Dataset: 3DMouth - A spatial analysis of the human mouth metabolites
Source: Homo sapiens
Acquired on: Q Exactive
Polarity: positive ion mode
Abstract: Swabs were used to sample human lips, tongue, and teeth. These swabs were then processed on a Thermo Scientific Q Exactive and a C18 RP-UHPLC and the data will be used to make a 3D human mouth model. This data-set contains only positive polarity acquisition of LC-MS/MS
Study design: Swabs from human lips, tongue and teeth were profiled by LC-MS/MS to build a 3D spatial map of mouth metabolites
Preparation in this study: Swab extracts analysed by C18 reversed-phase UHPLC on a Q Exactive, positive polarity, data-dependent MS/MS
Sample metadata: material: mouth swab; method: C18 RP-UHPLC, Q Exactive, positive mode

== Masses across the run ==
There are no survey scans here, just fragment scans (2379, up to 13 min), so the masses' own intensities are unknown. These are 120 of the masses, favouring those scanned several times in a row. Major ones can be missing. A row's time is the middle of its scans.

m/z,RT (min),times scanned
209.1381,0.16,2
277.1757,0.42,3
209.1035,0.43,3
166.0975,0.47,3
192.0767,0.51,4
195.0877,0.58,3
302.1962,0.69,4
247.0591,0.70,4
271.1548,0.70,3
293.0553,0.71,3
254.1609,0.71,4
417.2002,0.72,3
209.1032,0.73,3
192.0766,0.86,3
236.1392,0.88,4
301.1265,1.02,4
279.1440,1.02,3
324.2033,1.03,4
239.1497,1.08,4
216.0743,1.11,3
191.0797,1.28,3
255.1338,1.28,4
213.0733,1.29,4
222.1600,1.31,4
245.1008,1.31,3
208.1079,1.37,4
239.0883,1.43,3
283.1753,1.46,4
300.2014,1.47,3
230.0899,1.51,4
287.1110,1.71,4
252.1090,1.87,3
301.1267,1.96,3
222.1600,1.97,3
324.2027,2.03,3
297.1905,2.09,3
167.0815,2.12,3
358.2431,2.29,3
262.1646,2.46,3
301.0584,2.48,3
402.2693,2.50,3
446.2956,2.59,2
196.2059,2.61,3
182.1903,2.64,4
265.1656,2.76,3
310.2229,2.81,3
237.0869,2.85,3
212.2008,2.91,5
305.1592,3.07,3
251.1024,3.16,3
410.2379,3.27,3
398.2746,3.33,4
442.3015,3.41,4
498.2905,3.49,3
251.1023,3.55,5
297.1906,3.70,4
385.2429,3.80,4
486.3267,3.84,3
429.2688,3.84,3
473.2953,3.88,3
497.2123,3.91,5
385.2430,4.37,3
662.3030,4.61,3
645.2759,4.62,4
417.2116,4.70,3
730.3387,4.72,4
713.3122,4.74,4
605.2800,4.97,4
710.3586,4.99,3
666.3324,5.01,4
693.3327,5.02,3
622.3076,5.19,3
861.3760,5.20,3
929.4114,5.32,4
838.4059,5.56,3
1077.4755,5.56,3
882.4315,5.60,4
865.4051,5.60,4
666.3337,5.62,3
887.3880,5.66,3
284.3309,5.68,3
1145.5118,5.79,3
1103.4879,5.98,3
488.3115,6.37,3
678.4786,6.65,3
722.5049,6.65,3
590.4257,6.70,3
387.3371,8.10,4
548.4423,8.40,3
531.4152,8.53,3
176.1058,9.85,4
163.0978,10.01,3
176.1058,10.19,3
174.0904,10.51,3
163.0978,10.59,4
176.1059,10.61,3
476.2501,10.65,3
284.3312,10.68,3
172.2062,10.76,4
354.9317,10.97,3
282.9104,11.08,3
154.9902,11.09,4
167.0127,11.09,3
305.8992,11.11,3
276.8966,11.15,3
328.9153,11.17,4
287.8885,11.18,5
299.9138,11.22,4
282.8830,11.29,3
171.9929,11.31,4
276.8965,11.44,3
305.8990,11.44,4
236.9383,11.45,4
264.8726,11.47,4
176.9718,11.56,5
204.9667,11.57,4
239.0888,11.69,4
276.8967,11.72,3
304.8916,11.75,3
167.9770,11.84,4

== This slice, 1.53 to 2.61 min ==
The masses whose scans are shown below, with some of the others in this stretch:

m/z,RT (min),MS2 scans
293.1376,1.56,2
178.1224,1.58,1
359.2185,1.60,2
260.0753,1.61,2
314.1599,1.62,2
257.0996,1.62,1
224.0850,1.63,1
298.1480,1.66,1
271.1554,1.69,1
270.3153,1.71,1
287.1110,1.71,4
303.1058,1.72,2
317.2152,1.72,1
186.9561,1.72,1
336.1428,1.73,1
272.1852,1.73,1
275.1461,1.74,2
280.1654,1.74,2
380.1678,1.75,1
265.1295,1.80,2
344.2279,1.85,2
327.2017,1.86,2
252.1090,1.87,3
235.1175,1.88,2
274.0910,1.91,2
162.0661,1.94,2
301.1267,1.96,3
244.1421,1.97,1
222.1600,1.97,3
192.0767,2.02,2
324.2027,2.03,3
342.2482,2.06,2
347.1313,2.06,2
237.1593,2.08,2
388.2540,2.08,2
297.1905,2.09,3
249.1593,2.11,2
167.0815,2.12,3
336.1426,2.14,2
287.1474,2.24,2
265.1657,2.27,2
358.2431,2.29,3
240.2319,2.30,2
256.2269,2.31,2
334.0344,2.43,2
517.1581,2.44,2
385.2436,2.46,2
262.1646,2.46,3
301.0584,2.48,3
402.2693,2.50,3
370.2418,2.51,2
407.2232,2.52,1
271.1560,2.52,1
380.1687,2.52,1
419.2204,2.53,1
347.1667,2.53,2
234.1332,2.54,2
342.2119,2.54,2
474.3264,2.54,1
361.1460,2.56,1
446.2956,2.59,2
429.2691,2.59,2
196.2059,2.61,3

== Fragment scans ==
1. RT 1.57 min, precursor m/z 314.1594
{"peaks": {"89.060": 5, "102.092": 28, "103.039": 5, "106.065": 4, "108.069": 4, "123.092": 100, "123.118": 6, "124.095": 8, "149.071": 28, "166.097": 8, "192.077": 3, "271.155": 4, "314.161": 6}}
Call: Ion formula probably C15H24NO6+. The call may need more than this one scan. Much of the strong signal is not assigned to this ion.

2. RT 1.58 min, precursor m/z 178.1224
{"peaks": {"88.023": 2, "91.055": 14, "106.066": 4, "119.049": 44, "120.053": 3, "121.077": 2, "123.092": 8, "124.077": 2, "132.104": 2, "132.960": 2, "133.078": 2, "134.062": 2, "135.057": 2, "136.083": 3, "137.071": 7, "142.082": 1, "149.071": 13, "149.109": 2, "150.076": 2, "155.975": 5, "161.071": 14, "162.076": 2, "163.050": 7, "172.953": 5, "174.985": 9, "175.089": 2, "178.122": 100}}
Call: Ion formula C11H16NO+; adduct and structure open.

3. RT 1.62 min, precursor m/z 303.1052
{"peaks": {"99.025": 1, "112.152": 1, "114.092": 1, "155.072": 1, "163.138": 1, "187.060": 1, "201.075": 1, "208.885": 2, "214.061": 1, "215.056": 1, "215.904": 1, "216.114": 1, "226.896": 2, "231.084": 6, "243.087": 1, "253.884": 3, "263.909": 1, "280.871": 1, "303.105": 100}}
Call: Ion formula probably C11H20NaO8+. A better scan would help confirm this.

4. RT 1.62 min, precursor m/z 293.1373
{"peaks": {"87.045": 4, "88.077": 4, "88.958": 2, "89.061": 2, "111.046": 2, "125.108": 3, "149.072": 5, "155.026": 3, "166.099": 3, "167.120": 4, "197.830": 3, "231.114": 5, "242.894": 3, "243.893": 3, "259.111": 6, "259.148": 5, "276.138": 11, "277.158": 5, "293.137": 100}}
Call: Ion C15H18N4NaO+, likely [M+Na]+ of C15H18N4O; structure open. Confidence 0.74. Class: Benzene and substituted derivatives. This ion alone may not settle the call.
Assigned peaks:
- 88.077 C4H10NO+
- 125.108 C7H13N2+
- 149.072 C8H9N2O+
- 166.099 C8H12N3O+
- 167.120 C9H15N2O+
- 293.137 C15H18N4NaO+ precursor

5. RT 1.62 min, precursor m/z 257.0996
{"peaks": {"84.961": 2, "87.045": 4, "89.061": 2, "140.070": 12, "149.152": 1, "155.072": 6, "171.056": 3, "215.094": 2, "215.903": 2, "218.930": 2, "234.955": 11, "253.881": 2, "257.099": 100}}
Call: Ion formula probably C10H18NaO6+. This ion alone may not settle the call.

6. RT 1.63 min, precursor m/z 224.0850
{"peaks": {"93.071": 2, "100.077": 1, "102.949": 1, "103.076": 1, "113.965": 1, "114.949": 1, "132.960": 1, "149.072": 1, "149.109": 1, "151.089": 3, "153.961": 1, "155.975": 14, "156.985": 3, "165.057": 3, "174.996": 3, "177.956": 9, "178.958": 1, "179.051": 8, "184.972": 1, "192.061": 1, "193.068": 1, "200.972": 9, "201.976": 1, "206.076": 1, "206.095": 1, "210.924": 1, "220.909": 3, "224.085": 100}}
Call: Losses from the precursor: H2O to 206.076. Small ions: 93.071 C7H9+.

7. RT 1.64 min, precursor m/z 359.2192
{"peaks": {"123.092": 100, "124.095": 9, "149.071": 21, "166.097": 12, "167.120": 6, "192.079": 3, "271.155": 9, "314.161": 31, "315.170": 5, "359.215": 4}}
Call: Ion formula probably C18H27N6O2+. Confidence 0.65.
Assigned peaks:
- 123.092 C7H11N2+
- 149.071 C8H9N2O+
- 166.097 C8H12N3O+
- 167.120 C9H15N2O+
- 271.155 C15H19N4O+
- 314.161 C16H20N5O2+

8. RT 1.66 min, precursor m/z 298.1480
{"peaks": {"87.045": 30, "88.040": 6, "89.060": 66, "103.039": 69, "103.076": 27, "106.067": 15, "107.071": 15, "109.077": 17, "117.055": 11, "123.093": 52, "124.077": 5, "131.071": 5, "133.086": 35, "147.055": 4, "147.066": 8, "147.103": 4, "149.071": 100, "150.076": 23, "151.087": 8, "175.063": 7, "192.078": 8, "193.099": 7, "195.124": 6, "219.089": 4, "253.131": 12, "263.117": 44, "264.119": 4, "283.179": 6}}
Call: Ion formula probably C11H24NO8+. This ion alone may not settle the call. Confidence 0.57.
Assigned peaks:
- 87.045 C4H7O2+
- 89.060 C4H9O2+
- 103.039 C4H7O3+
- 103.076 C5H11O2+
- 107.071 C4H11O3+
- 117.055 C5H9O3+
- 131.071 C6H11O3+
- 147.066 C6H11O4+
- 147.103 C7H15O3+
- 195.124 C8H19O5+
- 219.089 C9H15O6+
- 253.131 C10H21O7+

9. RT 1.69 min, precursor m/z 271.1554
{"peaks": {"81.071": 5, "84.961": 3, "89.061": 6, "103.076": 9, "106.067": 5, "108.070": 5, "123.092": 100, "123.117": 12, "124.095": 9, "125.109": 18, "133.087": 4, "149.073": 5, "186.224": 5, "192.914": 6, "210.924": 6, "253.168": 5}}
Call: Ion C15H19N4O+, likely [M+H]+ of C15H18N4O; structure open. Confidence 0.85. Class: Benzene and substituted derivatives.
Chance of each structure for C15H18N4O [M+H]+:
- 1,3-bis(5-amino-2-methylphenyl)urea, Cc1ccc(N)cc1NC(=O)Nc1cc(N)ccc1C (32%)
- 1,3-bis(3-amino-4-methylphenyl)urea, Cc1ccc(NC(=O)Nc2ccc(C)c(N)c2)cc1N (12%)
- not listed (56%)
Assigned peaks:
- 81.071 C6H9+
- 106.067 C7H8N+
- 123.092 C7H11N2+
- 123.117 C9H15+
- 125.109 C7H13N2+
- 149.073 C8H9N2O+

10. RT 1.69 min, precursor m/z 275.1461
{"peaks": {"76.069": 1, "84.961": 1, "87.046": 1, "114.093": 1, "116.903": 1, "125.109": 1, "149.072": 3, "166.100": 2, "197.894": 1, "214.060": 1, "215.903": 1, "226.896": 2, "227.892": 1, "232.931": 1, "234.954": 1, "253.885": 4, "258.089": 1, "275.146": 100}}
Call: Ion formula C11H24NaO6+; adduct and structure open. This ion alone may not settle the call.

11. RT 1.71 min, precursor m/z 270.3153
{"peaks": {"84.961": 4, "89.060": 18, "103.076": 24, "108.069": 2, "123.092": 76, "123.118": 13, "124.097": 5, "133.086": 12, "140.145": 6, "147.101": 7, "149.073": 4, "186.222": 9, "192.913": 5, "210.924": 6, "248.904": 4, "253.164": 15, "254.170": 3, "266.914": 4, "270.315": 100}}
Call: Ion formula probably C18H40N+. A better scan would help confirm this. Much of the strong signal is not assigned to this ion.

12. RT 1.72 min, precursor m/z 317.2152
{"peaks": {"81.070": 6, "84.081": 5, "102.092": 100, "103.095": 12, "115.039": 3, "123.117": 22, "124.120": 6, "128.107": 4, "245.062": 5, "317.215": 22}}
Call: Ion C16H30NO5+, likely [M+H]+ of C16H29NO5; structure open. The selected precursor is its M+1 isotope peak. Confidence 0.83.

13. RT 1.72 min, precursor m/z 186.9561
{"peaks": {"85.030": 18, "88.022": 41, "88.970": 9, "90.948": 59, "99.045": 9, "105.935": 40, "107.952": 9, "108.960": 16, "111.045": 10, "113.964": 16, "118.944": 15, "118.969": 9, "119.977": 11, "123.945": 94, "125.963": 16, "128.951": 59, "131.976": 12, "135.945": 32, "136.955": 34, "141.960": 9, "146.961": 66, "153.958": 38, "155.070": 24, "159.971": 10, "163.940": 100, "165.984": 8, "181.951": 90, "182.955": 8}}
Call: Likely inorganic or metal-containing ion. Confidence 0.80.

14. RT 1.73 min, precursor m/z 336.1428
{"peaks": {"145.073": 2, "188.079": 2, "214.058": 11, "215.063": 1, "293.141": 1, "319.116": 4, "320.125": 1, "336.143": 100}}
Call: Ion C16H19N5NaO2+, likely [M+Na]+ of C16H19N5O2; structure open. Confidence 0.82.
Assigned peaks:
- 188.079 C8H11N3NaO+
- 214.058 C9H9N3NaO2+
- 293.141 C15H18N4NaO+
- 319.116 C16H16N4NaO2+
- 336.143 C16H19N5NaO2+ precursor

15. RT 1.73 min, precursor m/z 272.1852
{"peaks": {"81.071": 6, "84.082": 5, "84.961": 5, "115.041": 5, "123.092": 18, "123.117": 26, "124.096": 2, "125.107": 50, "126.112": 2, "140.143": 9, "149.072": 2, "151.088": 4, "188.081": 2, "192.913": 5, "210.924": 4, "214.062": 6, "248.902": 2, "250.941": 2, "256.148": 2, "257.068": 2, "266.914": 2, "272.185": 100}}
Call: Ion C14H26NO4+, likely [M+H]+ of C14H25NO4; structure open.

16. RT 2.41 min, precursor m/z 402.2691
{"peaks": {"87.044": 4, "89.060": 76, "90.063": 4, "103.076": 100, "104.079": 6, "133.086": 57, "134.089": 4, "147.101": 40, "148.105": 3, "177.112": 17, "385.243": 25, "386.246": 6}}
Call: Likely COCCOCCOCCOCCOCCOCCOCCOCCO (C17H36O9, [M+NH4]+). Confidence 0.77. Class: Organooxygen compounds.
Chance of each structure for C17H36O9 [M+NH4]+:
- COCCOCCOCCOCCOCCOCCOCCOCCO (77%)
- not listed (23%)
Assigned peaks:
- 89.060 C4H9O2+
- 103.076 C5H11O2+ (piece *CCOCCOC)
- 147.101 C7H15O3+ (piece *CCOCCOCCOC)
- 177.112 C8H17O4+
- 385.243 C17H37O9+

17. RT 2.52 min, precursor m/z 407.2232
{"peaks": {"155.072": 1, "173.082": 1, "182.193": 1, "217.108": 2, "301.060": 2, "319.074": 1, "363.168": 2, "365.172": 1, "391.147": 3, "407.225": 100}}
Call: Comes out with scan 16, and together they fit one molecule, C17H36O9, as [M+NH4]+ there and [M+Na]+ here. So this ion is probably C17H36NaO9+.

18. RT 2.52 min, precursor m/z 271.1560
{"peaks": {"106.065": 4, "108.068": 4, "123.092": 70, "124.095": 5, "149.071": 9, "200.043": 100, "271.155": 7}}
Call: Ion C15H19N4O+, likely [M+H]+ of C15H18N4O; structure open. Much of the strong signal is not assigned to this ion.

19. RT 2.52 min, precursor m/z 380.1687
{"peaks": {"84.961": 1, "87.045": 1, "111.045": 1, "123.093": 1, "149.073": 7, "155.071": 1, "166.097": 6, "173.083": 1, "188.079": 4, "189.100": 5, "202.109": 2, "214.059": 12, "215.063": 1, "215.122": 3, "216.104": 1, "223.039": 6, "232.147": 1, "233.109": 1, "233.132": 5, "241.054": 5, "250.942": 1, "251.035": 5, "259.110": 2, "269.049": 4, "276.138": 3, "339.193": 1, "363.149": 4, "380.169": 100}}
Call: Ion C18H23N5NaO3+, likely [M+Na]+ of C18H23N5O3; structure open. This ion alone may not settle the call. Confidence 0.81.
Assigned peaks:
- 87.045 C4H7O2+
- 111.045 C6H7O2+
- 123.093 C7H11N2+
- 149.073 C8H9N2O+
- 173.083 C9H9N4+
- 214.059 C9H9N3NaO2+
- 216.104 C13H14NO2+
- 233.109 C16H13N2+
- 380.169 C18H23N5NaO3+ precursor

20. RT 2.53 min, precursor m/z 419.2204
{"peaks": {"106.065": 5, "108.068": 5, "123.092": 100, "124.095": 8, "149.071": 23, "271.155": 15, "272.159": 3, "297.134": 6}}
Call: [M+H]+ of C23H26N6O2; a weak lead is Cc1ccc(NC(=O)NC(C)c2ccccn2)cc1NC(=O)NC(C)c1ccccn1 or something close to it. Confidence 0.51. Class: Benzene and substituted derivatives.
Assigned peaks:
- 106.065 C7H8N+
- 123.092 C7H11N2+
- 149.071 C8H9N2O+
- 271.155 C15H19N4O+
- 297.134 C16H17N4O2+

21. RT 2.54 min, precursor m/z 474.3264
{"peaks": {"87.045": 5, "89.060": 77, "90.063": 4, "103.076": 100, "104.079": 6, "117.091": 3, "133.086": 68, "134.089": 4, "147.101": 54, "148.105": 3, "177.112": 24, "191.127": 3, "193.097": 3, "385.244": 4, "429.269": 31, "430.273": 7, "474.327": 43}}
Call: Ion C21H48NO10+, likely [M+NH4]+ of C21H44O10; structure open. Confidence 0.91. Class: Organooxygen compounds. A better scan would help confirm this.
Assigned peaks:
- 87.045 C4H7O2+
- 89.060 C4H9O2+
- 103.076 C5H11O2+
- 147.101 C7H15O3+
- 177.112 C8H17O4+
- 429.269 C19H41O10+
- 474.327 C21H48NO10+ precursor

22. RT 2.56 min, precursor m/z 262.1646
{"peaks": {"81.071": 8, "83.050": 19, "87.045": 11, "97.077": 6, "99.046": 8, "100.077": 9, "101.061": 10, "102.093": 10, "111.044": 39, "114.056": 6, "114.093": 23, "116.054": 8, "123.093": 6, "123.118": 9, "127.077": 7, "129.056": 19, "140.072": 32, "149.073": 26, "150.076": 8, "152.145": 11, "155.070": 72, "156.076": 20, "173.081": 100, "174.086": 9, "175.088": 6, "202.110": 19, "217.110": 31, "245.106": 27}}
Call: Ion formula probably C12H24NO5+. A better scan would help confirm this. Confidence 0.87.
Assigned peaks:
- 81.071 C6H9+
- 83.050 C5H7O+
- 87.045 C4H7O2+
- 99.046 C5H7O2+
- 101.061 C5H9O2+
- 111.044 C6H7O2+
- 123.118 C9H15+
- 127.077 C7H11O2+
- 129.056 C6H9O3+
- 152.145 C10H18N+
- 173.081 C8H13O4+
- 202.110 C9H16NO4+

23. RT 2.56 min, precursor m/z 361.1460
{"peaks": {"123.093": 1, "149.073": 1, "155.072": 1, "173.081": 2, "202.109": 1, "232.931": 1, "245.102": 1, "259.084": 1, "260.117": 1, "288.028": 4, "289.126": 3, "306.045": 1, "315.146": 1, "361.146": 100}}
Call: Ion C14H26NaO9+, likely [M+Na]+ of C14H26O9; structure open. A better scan would help confirm this. Confidence 0.70.
Chance of each structure for C14H26O9 [M+Na]+:
- O=C(O)CCOCCOCCOCCOCCOCCC(=O)O (29%)
- not listed (71%)
Assigned peaks:
- 259.084 C11H15O7+
- 315.146 C13H24NaO7+
- 361.146 C14H26NaO9+ precursor

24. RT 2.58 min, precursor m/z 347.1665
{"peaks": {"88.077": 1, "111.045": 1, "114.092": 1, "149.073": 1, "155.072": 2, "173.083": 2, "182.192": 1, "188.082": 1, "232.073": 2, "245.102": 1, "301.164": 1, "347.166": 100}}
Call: Ion C14H28NaO8+, likely [M+Na]+ of C14H28O8; structure open. This ion alone may not settle the call. Confidence 0.71.
Assigned peaks:
- 111.045 C6H7O2+
- 301.164 C13H26NaO6+
- 347.166 C14H28NaO8+ precursor

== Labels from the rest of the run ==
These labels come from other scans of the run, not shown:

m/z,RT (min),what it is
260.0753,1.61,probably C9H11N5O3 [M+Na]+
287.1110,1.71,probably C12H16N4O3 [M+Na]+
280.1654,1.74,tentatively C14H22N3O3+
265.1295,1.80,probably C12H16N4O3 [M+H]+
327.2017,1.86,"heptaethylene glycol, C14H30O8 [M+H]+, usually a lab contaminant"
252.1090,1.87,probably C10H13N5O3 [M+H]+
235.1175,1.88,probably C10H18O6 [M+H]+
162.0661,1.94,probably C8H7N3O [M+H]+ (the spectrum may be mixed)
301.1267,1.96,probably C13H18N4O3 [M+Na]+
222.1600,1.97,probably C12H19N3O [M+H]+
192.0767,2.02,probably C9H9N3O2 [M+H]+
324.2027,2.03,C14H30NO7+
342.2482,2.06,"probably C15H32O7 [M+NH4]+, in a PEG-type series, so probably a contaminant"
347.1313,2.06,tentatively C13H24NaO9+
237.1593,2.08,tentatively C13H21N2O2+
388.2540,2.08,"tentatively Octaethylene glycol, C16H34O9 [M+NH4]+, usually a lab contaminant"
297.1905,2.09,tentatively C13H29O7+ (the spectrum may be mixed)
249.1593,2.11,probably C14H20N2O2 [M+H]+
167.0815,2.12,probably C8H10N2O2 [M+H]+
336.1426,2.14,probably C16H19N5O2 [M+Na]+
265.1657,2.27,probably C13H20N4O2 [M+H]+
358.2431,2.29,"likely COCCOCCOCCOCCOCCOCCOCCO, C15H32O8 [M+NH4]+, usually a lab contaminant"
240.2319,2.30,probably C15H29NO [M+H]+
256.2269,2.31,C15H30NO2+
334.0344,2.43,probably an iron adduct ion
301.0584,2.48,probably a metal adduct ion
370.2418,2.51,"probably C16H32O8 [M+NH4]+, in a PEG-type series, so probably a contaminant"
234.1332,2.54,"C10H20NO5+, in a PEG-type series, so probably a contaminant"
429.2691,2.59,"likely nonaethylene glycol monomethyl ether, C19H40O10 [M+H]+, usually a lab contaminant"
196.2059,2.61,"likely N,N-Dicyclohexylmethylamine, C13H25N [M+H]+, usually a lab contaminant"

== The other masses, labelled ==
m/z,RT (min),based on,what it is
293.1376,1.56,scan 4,probably C15H18N4O [M+Na]+
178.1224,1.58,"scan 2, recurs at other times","probably C11H16NO+ (perhaps background, or a peak's tail)"
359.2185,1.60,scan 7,tentatively C18H27N6O2+
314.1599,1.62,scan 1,tentatively C15H24NO6+ (the spectrum may be mixed)
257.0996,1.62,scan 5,tentatively C10H18NaO6+
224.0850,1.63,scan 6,unknown
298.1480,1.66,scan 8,tentatively C11H24NO8+
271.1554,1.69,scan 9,probably C15H18N4O [M+H]+
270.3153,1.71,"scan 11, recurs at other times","tentatively C18H40N+ (the spectrum may be mixed) (perhaps background, or a peak's tail)"
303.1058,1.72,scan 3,tentatively C11H20NaO8+
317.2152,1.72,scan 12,perhaps an isotope peak of C16H30NO5+
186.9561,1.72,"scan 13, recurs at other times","probably an inorganic or metal-containing ion (perhaps background, or a peak's tail)"
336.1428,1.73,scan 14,probably C16H19N5O2 [M+Na]+
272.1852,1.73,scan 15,probably C14H25NO4 [M+H]+
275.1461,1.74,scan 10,probably C11H24NaO6+
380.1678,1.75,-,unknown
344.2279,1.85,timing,"probably [M+NH4]+ of the molecule that gives 327.2017 (heptaethylene glycol), usually a lab contaminant"
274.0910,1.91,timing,probably [M+Na]+ of the molecule that gives 252.1090 (C10H13N5O3)
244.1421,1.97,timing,probably [M+Na]+ of the molecule that gives 222.1600 (C12H19N3O)
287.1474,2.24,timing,probably [M+Na]+ of the molecule that gives 265.1657 (C13H20N4O2)
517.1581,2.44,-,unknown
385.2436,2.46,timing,"probably [M+H]+ of the molecule that gives 402.2693 (likely COCCOCCOCCOCCOCCOCCOCCOCCO), usually a lab contaminant"
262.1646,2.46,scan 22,"tentatively C12H24NO5+, in a PEG-type series, so probably a contaminant"
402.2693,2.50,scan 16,"likely COCCOCCOCCOCCOCCOCCOCCOCCO, C17H36O9 [M+NH4]+, usually a lab contaminant"
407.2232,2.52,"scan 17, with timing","probably [M+Na]+ of the molecule that gives 402.2693 (likely COCCOCCOCCOCCOCCOCCOCCOCCO), usually a lab contaminant"
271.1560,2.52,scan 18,probably C15H18N4O [M+H]+ (the spectrum may be mixed)
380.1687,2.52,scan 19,probably C18H23N5O3 [M+Na]+
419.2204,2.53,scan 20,"tentatively Cc1ccc(NC(=O)NC(C)c2ccccn2)cc1NC(=O)NC(C)c1ccccn1 or an isomer, C23H26N6O2 [M+H]+"
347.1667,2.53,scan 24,probably C14H28O8 [M+Na]+
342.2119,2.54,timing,probably [M+NH4]+ of the molecule that gives 347.1667 (C14H28O8)
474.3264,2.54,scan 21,"probably C21H44O10 [M+NH4]+, in a PEG-type series, so probably a contaminant"
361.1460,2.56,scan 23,probably C14H26O9 [M+Na]+
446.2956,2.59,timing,"probably [M+NH4]+ of the molecule that gives 429.2691 (likely nonaethylene glycol monomethyl ether), usually a lab contaminant"

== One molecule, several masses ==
- At 1.86 min, 2 masses probably come from one molecule, heptaethylene glycol (C14H30O8), usually a lab contaminant: 327.2017 [M+H]+ and 344.2279 [M+NH4]+.
- At 1.87 min, 2 masses probably come from one molecule, C10H13N5O3: 252.1090 [M+H]+ and 274.0910 [M+Na]+.
- At 1.97 min, 2 masses probably come from one molecule, C12H19N3O: 222.1600 [M+H]+ and 244.1421 [M+Na]+.
- At 2.27 min, 2 masses probably come from one molecule, C13H20N4O2: 265.1657 [M+H]+ and 287.1474 [M+Na]+.
- At 2.50 min, 3 masses probably come from one molecule, likely COCCOCCOCCOCCOCCOCCOCCOCCO (C17H36O9), usually a lab contaminant: 402.2693 [M+NH4]+, 385.2436 [M+H]+ and 407.2232 [M+Na]+.
- At 2.53 min, 2 masses probably come from one molecule, C14H28O8: 347.1667 [M+Na]+ and 342.2119 [M+NH4]+.
- At 2.59 min, 2 masses probably come from one molecule, likely nonaethylene glycol monomethyl ether (C19H40O10), usually a lab contaminant: 429.2691 [M+H]+ and 446.2956 [M+NH4]+.